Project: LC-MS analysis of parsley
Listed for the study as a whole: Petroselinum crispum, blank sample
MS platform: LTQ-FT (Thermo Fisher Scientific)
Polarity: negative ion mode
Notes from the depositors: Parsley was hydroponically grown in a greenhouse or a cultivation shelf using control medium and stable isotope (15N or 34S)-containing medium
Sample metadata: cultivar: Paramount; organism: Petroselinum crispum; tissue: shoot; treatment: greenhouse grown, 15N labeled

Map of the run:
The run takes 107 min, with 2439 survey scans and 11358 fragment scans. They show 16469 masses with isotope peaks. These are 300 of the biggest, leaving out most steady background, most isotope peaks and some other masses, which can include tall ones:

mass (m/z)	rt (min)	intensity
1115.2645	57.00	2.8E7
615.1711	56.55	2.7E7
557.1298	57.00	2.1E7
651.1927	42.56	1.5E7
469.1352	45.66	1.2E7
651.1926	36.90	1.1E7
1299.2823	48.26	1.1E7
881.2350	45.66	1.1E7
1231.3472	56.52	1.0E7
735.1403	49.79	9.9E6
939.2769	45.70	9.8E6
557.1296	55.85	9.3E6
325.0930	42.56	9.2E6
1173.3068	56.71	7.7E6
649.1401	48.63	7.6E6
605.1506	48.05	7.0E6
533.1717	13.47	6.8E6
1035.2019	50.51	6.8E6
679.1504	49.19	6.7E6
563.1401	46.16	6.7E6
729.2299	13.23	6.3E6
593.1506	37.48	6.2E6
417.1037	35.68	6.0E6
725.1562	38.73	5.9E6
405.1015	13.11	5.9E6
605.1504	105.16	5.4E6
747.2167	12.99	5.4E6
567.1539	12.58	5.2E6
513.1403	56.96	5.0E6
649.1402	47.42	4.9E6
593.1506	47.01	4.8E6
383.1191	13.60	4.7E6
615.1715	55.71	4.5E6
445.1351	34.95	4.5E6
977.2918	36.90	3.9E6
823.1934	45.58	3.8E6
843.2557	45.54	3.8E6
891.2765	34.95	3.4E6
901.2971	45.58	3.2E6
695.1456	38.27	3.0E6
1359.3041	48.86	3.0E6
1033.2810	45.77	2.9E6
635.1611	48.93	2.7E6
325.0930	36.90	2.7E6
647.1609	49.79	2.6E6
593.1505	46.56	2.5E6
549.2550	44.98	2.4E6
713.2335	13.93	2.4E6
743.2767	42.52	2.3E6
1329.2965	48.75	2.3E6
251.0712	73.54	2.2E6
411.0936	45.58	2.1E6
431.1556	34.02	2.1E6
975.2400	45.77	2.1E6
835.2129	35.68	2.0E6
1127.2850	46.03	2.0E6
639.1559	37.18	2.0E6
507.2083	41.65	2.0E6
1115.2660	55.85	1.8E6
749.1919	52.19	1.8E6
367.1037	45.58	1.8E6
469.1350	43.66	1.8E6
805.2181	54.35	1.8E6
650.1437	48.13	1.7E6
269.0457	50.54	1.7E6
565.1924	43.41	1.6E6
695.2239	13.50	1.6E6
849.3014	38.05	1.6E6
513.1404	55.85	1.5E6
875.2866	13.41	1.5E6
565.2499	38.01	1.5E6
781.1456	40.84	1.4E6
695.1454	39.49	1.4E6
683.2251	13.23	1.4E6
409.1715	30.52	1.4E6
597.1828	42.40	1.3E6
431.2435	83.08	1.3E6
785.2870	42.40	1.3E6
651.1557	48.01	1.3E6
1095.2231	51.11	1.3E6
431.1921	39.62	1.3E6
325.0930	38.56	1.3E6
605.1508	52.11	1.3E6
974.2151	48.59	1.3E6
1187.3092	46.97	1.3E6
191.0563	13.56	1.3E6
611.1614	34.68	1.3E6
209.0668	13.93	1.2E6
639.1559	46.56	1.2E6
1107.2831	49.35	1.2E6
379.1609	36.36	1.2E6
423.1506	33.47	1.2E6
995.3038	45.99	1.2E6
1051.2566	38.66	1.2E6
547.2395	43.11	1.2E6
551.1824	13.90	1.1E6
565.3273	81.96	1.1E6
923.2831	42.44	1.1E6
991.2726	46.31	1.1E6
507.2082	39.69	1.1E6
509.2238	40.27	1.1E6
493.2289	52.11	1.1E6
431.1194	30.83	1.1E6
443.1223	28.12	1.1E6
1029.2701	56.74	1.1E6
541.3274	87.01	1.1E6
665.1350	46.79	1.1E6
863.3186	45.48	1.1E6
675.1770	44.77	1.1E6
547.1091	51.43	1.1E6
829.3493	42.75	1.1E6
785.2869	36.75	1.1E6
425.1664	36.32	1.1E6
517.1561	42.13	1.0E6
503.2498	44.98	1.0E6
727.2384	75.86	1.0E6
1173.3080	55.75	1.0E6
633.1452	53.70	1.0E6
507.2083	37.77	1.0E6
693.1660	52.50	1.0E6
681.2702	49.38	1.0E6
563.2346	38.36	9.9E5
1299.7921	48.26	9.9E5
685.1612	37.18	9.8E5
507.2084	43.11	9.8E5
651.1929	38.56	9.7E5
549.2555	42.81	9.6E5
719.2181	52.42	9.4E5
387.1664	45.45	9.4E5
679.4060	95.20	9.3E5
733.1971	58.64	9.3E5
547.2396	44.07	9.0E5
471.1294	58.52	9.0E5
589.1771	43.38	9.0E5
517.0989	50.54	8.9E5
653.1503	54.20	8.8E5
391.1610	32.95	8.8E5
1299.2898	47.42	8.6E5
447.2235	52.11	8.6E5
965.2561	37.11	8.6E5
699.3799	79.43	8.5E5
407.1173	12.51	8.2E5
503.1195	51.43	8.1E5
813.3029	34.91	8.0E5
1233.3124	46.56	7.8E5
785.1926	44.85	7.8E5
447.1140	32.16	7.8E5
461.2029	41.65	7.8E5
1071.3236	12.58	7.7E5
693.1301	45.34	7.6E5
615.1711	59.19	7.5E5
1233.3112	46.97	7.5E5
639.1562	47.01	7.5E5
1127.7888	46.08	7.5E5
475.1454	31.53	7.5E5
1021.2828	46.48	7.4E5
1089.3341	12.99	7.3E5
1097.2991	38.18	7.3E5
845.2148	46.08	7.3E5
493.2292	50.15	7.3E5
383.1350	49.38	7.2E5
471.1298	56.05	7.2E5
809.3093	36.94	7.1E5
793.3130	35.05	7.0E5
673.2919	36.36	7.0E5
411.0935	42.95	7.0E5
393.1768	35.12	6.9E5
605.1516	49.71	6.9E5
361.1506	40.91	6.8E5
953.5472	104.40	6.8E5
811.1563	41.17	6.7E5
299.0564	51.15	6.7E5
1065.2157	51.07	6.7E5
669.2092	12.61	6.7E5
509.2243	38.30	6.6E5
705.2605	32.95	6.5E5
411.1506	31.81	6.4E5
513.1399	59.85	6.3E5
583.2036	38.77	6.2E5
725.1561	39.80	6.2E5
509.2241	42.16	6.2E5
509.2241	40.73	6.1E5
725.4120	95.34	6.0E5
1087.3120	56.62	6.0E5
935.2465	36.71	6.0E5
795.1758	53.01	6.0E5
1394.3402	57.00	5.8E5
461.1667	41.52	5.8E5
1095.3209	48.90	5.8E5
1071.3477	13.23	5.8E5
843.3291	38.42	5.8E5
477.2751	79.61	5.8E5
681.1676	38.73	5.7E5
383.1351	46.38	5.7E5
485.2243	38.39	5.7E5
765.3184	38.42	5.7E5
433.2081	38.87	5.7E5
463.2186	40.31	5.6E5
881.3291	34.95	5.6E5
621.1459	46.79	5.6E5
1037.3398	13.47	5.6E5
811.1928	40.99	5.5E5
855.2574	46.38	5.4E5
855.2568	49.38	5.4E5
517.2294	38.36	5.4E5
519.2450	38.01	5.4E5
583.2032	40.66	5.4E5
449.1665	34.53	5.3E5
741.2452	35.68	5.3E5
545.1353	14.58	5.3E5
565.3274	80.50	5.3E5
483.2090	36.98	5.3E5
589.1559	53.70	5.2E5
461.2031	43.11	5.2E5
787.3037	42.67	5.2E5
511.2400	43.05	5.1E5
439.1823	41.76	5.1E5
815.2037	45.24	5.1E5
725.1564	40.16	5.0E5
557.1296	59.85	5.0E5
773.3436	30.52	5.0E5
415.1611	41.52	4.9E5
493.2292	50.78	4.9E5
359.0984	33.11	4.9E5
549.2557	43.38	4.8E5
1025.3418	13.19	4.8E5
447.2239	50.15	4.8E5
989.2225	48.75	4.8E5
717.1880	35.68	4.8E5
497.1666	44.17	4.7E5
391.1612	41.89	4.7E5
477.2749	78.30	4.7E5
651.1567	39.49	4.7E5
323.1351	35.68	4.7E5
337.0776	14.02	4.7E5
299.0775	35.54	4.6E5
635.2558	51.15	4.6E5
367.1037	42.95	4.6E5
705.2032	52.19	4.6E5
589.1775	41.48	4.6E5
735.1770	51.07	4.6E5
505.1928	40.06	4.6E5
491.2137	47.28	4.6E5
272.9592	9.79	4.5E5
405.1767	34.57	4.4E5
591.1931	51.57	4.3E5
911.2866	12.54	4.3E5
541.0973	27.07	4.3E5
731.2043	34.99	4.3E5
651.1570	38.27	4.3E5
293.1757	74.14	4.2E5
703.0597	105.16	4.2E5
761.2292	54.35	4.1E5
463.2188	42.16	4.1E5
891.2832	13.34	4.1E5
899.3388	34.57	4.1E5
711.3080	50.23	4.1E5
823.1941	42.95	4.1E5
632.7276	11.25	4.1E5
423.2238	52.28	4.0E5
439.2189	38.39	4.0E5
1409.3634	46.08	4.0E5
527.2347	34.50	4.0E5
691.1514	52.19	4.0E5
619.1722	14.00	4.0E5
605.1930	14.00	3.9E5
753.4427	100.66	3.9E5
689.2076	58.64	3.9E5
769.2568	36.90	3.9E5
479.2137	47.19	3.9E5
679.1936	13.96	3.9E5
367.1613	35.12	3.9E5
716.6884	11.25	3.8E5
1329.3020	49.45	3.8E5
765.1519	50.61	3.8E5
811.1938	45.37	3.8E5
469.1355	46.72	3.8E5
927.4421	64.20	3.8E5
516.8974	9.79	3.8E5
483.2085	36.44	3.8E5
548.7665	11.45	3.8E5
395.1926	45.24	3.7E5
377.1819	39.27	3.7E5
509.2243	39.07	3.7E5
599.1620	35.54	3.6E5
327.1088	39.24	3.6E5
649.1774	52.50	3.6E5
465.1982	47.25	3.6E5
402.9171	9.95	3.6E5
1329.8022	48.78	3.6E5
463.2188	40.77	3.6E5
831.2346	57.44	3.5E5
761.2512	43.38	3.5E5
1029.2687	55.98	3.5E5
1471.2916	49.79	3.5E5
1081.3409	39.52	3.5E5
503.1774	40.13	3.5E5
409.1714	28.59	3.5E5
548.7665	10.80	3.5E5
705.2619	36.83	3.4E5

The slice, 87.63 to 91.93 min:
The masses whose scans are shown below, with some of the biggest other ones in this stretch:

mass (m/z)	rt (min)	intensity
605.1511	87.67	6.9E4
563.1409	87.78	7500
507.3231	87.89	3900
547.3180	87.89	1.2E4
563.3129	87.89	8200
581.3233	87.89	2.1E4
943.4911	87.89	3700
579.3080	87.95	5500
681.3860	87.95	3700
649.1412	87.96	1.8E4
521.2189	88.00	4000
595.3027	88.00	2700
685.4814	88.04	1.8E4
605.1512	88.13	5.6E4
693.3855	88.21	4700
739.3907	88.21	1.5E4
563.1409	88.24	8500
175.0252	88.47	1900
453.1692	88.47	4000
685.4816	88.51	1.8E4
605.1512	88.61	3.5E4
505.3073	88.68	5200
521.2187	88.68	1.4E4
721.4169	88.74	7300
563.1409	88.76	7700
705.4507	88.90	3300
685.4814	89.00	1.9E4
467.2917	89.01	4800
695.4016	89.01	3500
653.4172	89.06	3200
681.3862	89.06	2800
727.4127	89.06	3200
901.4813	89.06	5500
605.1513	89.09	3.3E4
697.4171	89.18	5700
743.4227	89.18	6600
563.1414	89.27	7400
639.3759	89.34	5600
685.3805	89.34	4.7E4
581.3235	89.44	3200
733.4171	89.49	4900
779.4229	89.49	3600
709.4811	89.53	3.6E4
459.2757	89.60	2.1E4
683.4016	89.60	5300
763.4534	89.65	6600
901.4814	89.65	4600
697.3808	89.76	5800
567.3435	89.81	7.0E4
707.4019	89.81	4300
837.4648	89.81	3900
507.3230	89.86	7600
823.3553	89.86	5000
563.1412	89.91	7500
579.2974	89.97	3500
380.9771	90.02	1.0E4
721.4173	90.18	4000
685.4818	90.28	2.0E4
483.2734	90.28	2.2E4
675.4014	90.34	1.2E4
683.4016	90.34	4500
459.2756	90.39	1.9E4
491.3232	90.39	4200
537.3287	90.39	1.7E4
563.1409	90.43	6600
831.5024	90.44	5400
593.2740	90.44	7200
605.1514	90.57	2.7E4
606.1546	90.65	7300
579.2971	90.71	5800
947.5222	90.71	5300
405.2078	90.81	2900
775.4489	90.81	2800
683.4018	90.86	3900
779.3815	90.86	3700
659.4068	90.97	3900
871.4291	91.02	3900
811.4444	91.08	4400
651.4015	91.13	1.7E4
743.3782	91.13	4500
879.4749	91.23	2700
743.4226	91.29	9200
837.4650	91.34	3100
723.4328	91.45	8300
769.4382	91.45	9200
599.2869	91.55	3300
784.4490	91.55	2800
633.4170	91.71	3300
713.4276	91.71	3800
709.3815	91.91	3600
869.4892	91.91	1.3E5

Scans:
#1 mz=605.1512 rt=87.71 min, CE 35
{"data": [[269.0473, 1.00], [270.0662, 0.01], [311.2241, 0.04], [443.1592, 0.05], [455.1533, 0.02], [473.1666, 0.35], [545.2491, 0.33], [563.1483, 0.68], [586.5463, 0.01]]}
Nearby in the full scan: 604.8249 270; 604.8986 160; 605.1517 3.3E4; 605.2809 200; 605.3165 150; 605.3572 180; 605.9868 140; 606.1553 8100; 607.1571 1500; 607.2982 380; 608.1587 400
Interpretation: Ion formula probably C28H29O15-. A better scan would help confirm this. Much of the strong signal is not assigned to this ion.

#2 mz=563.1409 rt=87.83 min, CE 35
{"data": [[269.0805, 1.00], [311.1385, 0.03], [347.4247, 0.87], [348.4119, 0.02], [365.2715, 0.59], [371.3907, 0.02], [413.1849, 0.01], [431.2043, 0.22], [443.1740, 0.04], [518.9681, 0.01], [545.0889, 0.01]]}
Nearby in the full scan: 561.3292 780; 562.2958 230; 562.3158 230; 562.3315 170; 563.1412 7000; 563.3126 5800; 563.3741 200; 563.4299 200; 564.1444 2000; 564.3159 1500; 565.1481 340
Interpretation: Ion formula probably C26H27O14-. A better scan would help confirm this. Much of the strong signal is not assigned to this ion.

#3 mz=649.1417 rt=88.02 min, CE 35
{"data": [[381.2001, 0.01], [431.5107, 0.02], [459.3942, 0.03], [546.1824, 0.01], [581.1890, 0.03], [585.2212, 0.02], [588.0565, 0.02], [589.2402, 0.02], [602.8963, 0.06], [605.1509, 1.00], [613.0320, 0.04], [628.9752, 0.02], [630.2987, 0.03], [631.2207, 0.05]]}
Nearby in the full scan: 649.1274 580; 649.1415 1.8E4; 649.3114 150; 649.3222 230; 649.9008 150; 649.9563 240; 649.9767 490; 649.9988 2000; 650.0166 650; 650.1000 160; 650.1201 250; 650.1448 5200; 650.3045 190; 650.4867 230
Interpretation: Precursor loses CO2 to 605.1509. Formula candidates: C29H29O17- 0.64. The first would be C29H30O17 as [M-H]-. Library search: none.

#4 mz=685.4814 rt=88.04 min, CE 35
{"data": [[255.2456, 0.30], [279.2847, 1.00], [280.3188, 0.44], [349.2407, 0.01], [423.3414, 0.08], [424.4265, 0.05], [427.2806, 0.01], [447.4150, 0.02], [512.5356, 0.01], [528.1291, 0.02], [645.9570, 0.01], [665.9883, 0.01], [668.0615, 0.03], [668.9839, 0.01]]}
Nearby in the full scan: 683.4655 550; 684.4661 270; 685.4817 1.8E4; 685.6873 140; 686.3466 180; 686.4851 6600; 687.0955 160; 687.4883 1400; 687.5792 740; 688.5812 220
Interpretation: Ion formula probably C38H70O8P-. A better scan would help confirm this. Much of the strong signal is not assigned to this ion.

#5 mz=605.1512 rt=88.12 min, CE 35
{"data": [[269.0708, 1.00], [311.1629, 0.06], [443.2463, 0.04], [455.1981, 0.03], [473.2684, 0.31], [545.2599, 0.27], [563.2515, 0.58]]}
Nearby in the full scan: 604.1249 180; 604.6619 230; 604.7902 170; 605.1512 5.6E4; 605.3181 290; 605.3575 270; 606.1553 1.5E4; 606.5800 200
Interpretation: Composition C28H29O15-; not identified further. A better scan would help confirm this. Much of the strong signal is not assigned to this ion.

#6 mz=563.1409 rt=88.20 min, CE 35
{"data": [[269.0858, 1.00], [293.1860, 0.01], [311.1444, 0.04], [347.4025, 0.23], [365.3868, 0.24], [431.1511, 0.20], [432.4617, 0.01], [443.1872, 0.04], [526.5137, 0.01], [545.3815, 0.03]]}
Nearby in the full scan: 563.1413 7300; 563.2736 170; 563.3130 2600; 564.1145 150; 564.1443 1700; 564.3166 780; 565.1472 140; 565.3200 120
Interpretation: Ion formula probably C26H27O14-. A better scan would help confirm this.

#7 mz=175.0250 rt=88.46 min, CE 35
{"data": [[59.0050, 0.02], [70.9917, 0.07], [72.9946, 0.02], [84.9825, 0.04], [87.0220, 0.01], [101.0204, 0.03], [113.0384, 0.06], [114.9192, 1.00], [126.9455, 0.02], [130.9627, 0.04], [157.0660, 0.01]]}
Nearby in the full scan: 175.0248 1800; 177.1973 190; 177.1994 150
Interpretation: Likely inorganic or metal-containing ion. A better scan would help confirm this.

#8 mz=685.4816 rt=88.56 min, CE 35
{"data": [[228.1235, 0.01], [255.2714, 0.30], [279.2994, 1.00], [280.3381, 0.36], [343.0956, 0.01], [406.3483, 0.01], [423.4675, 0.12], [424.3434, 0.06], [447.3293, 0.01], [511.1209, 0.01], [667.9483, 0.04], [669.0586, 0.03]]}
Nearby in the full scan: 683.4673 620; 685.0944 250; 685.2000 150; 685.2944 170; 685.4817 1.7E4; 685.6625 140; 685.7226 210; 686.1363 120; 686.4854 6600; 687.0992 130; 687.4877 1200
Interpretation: Ion formula probably C38H70O8P-. A better scan would help confirm this. Much of the strong signal is not assigned to this ion.

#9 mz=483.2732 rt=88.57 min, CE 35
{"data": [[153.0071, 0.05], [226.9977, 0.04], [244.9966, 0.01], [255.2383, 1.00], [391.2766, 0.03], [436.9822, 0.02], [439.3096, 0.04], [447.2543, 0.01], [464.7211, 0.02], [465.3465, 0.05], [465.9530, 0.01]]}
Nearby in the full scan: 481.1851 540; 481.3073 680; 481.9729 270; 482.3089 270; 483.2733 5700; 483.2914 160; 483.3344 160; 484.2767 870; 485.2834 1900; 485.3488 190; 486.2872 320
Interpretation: Ion formula probably C22H44O9P-. A better scan would help confirm this. Much of the strong signal is not assigned to this ion.

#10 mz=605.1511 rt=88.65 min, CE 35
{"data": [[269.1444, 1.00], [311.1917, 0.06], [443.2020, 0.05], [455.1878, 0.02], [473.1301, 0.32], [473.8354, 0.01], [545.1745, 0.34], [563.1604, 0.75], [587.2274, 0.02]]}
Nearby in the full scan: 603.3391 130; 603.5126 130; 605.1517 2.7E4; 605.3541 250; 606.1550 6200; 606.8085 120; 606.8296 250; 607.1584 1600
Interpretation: Composition C28H29O15-; not identified further. A better scan would help confirm this. Much of the strong signal is not assigned to this ion.

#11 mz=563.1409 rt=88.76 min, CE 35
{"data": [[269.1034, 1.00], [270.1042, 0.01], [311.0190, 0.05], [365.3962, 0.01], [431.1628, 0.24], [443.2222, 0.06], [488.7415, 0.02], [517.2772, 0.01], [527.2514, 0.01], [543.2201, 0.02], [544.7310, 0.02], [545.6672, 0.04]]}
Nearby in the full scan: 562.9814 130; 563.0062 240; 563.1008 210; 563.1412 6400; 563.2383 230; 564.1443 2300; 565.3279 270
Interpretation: Ion formula probably C26H27O14-. A better scan would help confirm this.
Annotated peaks:
- 269.1034 C13H17O6-
Chance of each structure for C26H28O14 [M-H]-:
- 0.16 Schaftoside, O=c1cc(-c2ccc(O)cc2)oc2c(C3OCC(O)C(O)C3O)c(O)c(C3OC(CO)C(O)C(O)C3O)c(O)c12
- 0.05 Isoschaftoside, O=c1cc(-c2ccc(O)cc2)oc2c(C3OC(CO)C(O)C(O)C3O)c(O)c(C3OCC(O)C(O)C3O)c(O)c12
- 0.04 Apiin, O=c1cc(-c2ccc(O)cc2)oc2cc(OC3OC(CO)C(O)C(O)C3OC3OCC(O)(CO)C3O)cc(O)c12
- 0.75 not listed

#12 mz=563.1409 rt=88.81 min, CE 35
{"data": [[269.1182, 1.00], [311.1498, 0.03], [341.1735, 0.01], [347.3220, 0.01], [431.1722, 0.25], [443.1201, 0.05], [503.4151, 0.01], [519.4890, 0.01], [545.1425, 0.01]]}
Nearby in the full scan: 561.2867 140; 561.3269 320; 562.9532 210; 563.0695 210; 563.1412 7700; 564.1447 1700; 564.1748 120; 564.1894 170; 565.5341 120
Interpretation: Level 4: C26H28O14 | [M-H]-.
Annotated peaks:
- 269.1182 C17H17O3-
- 431.1722 C23H27O8-
- 443.1201 C19H23O12-

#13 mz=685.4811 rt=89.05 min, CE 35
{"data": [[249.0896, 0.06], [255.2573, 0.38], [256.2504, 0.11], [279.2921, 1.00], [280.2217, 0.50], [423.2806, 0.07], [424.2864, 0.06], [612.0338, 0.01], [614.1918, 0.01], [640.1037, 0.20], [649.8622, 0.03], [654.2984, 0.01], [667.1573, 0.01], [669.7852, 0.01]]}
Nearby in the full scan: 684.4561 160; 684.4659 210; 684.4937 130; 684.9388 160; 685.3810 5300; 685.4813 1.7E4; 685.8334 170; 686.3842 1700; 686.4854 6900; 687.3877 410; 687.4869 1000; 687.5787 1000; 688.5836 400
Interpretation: Ion formula probably C38H70O8P-. This ion alone may not settle the call. Much of the strong signal is not assigned to this ion.

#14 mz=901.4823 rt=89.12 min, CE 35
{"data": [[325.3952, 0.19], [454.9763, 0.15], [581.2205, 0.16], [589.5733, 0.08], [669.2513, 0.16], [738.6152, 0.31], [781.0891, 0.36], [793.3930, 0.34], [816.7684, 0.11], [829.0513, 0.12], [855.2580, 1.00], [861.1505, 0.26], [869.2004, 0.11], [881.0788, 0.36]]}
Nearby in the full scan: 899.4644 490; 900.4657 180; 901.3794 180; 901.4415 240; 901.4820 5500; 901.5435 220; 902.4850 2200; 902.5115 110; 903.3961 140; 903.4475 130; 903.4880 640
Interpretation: Ion formula probably C45H73O18-. A better scan would help confirm this. Much of the strong signal is not assigned to this ion.

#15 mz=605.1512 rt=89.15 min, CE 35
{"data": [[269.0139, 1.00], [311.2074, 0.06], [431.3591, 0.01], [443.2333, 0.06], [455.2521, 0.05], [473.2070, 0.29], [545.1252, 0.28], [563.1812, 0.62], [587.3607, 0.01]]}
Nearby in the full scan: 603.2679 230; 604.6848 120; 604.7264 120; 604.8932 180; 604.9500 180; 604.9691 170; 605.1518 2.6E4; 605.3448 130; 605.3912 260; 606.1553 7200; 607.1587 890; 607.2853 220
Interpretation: Ion formula probably C28H29O15-. A better scan would help confirm this.

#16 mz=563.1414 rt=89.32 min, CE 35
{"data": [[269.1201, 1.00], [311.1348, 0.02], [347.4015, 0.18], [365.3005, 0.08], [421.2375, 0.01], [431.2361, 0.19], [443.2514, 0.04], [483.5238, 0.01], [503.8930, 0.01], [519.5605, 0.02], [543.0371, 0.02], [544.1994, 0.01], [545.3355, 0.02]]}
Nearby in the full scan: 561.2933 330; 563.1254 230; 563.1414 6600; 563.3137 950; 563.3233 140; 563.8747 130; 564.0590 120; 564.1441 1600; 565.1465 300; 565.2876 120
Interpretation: Ion formula probably C26H27O14-. A better scan would help confirm this.

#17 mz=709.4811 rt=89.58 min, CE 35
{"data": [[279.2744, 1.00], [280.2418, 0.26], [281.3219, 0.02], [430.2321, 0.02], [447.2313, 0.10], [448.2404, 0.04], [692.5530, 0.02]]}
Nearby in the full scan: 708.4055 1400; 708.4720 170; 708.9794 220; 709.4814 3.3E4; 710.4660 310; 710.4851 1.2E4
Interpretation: Ion formula probably C40H70O8P-. A better scan would help confirm this. Much of the strong signal is not assigned to this ion.

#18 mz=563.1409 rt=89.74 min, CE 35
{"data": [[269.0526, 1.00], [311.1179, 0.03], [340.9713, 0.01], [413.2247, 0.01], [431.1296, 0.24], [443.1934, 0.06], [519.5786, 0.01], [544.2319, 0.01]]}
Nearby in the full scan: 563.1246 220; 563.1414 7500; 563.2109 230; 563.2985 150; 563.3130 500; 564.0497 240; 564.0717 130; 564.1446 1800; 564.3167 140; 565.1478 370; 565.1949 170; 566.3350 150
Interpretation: Ion C26H27O14-, likely [M-H]- of C26H28O14; structure open. A better scan would help confirm this.
Annotated peaks:
- 269.0526 C8H13O10-
Chance of each structure for C26H28O14 [M-H]-:
- 0.16 Apiin, O=c1cc(-c2ccc(O)cc2)oc2cc(OC3OC(CO)C(O)C(O)C3OC3OCC(O)(CO)C3O)cc(O)c12
- 0.84 not listed

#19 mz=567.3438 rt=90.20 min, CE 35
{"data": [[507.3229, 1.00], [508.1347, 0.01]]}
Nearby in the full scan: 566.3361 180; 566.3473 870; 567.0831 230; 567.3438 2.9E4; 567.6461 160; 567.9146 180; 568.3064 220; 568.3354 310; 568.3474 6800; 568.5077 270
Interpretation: Ion formula probably C33H47N2O6-.
Annotated peaks:
- 507.3229 C31H43N2O4- loss of C2H4O2

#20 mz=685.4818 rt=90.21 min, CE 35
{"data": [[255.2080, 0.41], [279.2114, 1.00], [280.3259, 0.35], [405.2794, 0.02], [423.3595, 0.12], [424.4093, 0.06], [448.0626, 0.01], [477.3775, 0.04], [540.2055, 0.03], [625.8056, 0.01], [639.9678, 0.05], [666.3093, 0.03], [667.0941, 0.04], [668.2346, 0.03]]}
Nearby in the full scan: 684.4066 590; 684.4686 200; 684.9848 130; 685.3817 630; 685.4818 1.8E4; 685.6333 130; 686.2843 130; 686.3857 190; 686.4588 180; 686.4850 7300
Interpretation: Ion C38H70O8P-, likely [M-H]- of C38H71O8P; structure open. Likely class: Glycerophospholipids. A better scan would help confirm this.
Annotated peaks:
- 279.2114 C21H27-
- 423.3595 C23H52O4P-
Chance of each structure for C38H71O8P [M-H]-:
- 0.29 CCCCCC=CCC=CCCCCCCCC(=O)OC(COC(=O)CCCCCCCCCCCCCCC)COP(=O)(O)OC
- 0.03 CCCCCC=CCC=CCCCCCCCC(=O)OC(COC(=O)CCCCCCCCCCCCCC)COP(=O)(O)OCC
- 0.68 not listed

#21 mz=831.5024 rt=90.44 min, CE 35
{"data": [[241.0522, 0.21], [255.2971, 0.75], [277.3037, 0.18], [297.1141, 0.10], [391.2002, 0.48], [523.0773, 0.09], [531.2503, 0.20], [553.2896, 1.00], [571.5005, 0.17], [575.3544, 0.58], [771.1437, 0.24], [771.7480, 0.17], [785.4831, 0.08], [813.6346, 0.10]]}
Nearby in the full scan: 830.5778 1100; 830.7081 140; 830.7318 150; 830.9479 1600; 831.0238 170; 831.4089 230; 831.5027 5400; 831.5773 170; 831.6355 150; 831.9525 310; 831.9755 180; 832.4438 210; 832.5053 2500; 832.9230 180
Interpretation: Ion formula probably C43H76O13P-. A better scan would help confirm this.

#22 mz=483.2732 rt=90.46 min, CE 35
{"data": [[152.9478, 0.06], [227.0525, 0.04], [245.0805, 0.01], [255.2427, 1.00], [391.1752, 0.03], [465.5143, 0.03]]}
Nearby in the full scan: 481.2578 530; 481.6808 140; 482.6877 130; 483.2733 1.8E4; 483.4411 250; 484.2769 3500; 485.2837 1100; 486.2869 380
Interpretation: Ion formula probably C22H44O9P-. A better scan would help confirm this. Much of the strong signal is not assigned to this ion.

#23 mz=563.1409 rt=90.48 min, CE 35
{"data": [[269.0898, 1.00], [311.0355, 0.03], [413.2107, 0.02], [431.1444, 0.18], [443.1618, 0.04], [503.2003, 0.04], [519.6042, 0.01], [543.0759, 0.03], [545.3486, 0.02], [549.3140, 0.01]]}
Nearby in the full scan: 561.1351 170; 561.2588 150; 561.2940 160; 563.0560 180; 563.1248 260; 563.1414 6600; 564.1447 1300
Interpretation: Composition C26H27O14-; not identified further. A better scan would help confirm this.

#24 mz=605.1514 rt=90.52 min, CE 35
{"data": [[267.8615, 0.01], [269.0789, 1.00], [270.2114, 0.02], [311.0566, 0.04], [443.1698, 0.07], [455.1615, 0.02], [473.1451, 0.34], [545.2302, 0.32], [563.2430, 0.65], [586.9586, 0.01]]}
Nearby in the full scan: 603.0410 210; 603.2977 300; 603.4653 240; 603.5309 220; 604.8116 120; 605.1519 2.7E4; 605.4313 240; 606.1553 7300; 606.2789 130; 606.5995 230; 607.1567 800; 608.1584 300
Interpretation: Ion formula probably C28H29O15-. A better scan would help confirm this. Much of the strong signal is not assigned to this ion.

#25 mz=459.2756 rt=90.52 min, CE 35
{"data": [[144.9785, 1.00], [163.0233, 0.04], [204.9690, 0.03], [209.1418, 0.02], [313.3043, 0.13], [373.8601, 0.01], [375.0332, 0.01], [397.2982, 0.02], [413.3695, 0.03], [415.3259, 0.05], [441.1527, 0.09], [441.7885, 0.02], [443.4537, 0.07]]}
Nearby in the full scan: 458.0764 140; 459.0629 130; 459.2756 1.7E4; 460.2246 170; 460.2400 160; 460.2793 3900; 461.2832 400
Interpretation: Formula candidates: C27H39O6- 0.32. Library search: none.

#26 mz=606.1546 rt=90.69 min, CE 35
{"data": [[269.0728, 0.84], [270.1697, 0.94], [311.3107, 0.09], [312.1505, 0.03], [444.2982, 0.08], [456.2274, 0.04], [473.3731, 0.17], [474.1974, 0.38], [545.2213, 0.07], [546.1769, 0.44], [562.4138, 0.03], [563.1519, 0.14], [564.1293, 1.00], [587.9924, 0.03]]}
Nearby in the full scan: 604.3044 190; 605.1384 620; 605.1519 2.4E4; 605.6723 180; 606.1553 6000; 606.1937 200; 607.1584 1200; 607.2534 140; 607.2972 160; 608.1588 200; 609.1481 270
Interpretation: Ion formula probably C28H29O15-. The selected precursor is its M+1 isotope peak.

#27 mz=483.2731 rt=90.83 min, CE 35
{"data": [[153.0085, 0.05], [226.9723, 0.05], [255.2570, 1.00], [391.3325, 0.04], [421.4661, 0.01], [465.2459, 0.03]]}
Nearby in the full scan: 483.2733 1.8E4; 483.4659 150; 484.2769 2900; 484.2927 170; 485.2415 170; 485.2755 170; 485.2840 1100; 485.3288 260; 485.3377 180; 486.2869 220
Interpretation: Ion formula probably C22H44O9P-. A better scan would help confirm this. Much of the strong signal is not assigned to this ion.

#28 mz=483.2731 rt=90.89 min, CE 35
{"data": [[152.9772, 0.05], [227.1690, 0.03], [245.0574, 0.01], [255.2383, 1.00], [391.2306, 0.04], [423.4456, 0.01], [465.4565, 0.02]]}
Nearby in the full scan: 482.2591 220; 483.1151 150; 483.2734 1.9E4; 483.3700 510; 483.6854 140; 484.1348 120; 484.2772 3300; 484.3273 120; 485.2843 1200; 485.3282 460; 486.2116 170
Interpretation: Ion formula probably C22H44O9P-. Much of the strong signal is not assigned to this ion.

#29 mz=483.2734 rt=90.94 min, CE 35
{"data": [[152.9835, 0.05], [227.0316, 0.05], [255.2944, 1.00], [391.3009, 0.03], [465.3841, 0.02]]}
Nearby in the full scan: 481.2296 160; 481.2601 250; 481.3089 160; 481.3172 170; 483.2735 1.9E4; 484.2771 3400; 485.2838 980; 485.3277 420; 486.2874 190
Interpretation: Ion formula probably C22H44O9P-. A better scan would help confirm this. Much of the strong signal is not assigned to this ion.

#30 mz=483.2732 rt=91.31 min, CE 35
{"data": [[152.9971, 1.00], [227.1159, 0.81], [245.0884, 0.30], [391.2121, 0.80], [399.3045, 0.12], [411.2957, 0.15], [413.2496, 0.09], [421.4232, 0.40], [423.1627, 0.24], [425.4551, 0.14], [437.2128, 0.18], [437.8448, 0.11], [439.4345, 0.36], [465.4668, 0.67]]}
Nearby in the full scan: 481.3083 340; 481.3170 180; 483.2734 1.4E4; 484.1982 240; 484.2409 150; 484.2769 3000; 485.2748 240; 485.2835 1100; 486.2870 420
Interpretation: Ion formula probably C22H44O9P-. Much of the strong signal is not assigned to this ion.

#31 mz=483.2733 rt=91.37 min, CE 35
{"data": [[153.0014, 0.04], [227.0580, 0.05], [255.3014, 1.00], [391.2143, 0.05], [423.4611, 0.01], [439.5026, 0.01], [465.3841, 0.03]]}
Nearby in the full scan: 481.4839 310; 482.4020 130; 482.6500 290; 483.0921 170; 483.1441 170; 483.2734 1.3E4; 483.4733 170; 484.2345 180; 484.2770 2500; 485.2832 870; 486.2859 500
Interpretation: Ion formula probably C22H44O9P-. A better scan would help confirm this. Much of the strong signal is not assigned to this ion.

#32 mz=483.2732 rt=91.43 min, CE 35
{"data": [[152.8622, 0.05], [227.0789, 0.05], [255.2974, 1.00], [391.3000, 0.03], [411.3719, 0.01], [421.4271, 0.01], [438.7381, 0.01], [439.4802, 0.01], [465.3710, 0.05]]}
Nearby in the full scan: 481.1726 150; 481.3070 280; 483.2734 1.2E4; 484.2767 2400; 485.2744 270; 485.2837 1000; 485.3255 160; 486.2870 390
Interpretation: Ion formula probably C22H44O9P-. A better scan would help confirm this. Much of the strong signal is not assigned to this ion.

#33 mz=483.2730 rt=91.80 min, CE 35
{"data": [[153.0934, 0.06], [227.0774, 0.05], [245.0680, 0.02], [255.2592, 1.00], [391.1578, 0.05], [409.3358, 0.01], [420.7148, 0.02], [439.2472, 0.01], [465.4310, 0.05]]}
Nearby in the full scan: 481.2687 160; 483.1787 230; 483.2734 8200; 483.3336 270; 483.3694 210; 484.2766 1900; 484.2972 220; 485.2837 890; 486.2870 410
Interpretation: Ion formula probably C22H44O9P-. A better scan would help confirm this. Much of the strong signal is not assigned to this ion.

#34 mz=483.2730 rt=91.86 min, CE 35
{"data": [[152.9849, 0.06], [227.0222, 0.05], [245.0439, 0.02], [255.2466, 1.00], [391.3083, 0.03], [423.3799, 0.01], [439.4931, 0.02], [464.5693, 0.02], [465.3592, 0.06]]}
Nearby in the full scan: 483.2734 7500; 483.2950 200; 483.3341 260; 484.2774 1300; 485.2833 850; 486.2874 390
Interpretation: Ion formula probably C22H44O9P-. A better scan would help confirm this. Much of the strong signal is not assigned to this ion.

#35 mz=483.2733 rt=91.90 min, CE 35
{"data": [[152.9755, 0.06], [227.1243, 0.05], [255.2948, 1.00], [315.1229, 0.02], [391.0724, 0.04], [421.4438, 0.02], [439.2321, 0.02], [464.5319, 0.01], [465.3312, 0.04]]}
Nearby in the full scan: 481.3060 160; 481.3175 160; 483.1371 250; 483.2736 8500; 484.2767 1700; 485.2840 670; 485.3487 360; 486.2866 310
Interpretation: Ion formula probably C22H44O9P-. Much of the strong signal is not assigned to this ion.

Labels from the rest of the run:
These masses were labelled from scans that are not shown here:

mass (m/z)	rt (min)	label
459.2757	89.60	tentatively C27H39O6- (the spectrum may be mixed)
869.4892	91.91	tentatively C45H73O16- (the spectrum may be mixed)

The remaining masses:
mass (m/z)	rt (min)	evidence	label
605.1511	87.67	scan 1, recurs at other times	tentatively C28H29O15- (the spectrum may be mixed) (perhaps background, or a peak's tail)
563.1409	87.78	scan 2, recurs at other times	tentatively C26H27O14- (the spectrum may be mixed) (perhaps background, or a peak's tail)
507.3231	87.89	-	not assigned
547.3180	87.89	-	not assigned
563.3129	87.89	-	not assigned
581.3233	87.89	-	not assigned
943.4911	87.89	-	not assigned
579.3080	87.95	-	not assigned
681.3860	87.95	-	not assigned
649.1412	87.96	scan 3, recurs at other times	not assigned (perhaps background, or a peak's tail)
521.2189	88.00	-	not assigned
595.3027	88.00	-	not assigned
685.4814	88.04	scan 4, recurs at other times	tentatively C38H70O8P- (the spectrum may be mixed) (perhaps background, or a peak's tail)
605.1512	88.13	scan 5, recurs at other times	probably C28H29O15- (the spectrum may be mixed) (perhaps background, or a peak's tail)
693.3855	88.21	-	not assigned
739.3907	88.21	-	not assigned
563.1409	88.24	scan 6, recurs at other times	tentatively C26H27O14- (perhaps background, or a peak's tail)
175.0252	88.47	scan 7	probably an inorganic or metal-containing ion
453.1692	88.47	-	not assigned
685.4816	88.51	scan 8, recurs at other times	tentatively C38H70O8P- (the spectrum may be mixed) (perhaps background, or a peak's tail)
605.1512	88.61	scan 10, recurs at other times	probably C28H29O15- (the spectrum may be mixed) (perhaps background, or a peak's tail)
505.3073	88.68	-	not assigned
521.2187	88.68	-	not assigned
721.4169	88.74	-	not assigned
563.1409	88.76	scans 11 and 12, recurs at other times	probably C26H28O14 [M-H]- (perhaps background, or a peak's tail)
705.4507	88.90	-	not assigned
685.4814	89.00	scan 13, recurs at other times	tentatively C38H70O8P- (the spectrum may be mixed) (perhaps background, or a peak's tail)
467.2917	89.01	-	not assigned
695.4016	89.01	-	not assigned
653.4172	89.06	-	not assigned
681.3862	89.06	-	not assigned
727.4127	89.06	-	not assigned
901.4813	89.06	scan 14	tentatively C45H73O18- (the spectrum may be mixed)
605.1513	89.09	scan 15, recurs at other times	tentatively C28H29O15- (perhaps background, or a peak's tail)
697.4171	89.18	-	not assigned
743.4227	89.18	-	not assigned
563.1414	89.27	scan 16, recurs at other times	tentatively C26H27O14- (perhaps background, or a peak's tail)
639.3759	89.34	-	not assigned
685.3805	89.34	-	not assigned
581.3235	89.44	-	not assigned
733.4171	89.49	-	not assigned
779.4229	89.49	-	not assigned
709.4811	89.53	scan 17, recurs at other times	tentatively C40H70O8P- (the spectrum may be mixed) (perhaps background, or a peak's tail)
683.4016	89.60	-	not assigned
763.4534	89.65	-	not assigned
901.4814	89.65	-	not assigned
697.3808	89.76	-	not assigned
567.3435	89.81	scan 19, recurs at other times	tentatively C33H47N2O6- (perhaps background, or a peak's tail)
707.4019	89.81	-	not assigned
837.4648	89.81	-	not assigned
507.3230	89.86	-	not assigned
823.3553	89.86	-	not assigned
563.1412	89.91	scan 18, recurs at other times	probably C26H28O14 [M-H]- (perhaps background, or a peak's tail)
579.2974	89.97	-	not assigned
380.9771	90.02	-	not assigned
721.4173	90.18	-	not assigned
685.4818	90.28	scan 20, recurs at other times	probably C38H71O8P [M-H]- (perhaps background, or a peak's tail)
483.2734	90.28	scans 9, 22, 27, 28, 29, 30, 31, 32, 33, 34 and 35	tentatively C22H44O9P- (the spectrum may be mixed)
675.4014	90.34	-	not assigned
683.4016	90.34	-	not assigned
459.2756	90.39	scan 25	not assigned
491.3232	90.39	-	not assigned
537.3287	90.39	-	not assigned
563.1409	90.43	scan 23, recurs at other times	probably C26H27O14- (perhaps background, or a peak's tail)
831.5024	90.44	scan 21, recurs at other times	tentatively C43H76O13P- (perhaps background, or a peak's tail)
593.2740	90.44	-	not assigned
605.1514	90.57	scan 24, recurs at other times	tentatively C28H29O15- (the spectrum may be mixed) (perhaps background, or a peak's tail)
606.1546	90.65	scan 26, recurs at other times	perhaps an isotope peak of C28H29O15- (perhaps background, or a peak's tail)
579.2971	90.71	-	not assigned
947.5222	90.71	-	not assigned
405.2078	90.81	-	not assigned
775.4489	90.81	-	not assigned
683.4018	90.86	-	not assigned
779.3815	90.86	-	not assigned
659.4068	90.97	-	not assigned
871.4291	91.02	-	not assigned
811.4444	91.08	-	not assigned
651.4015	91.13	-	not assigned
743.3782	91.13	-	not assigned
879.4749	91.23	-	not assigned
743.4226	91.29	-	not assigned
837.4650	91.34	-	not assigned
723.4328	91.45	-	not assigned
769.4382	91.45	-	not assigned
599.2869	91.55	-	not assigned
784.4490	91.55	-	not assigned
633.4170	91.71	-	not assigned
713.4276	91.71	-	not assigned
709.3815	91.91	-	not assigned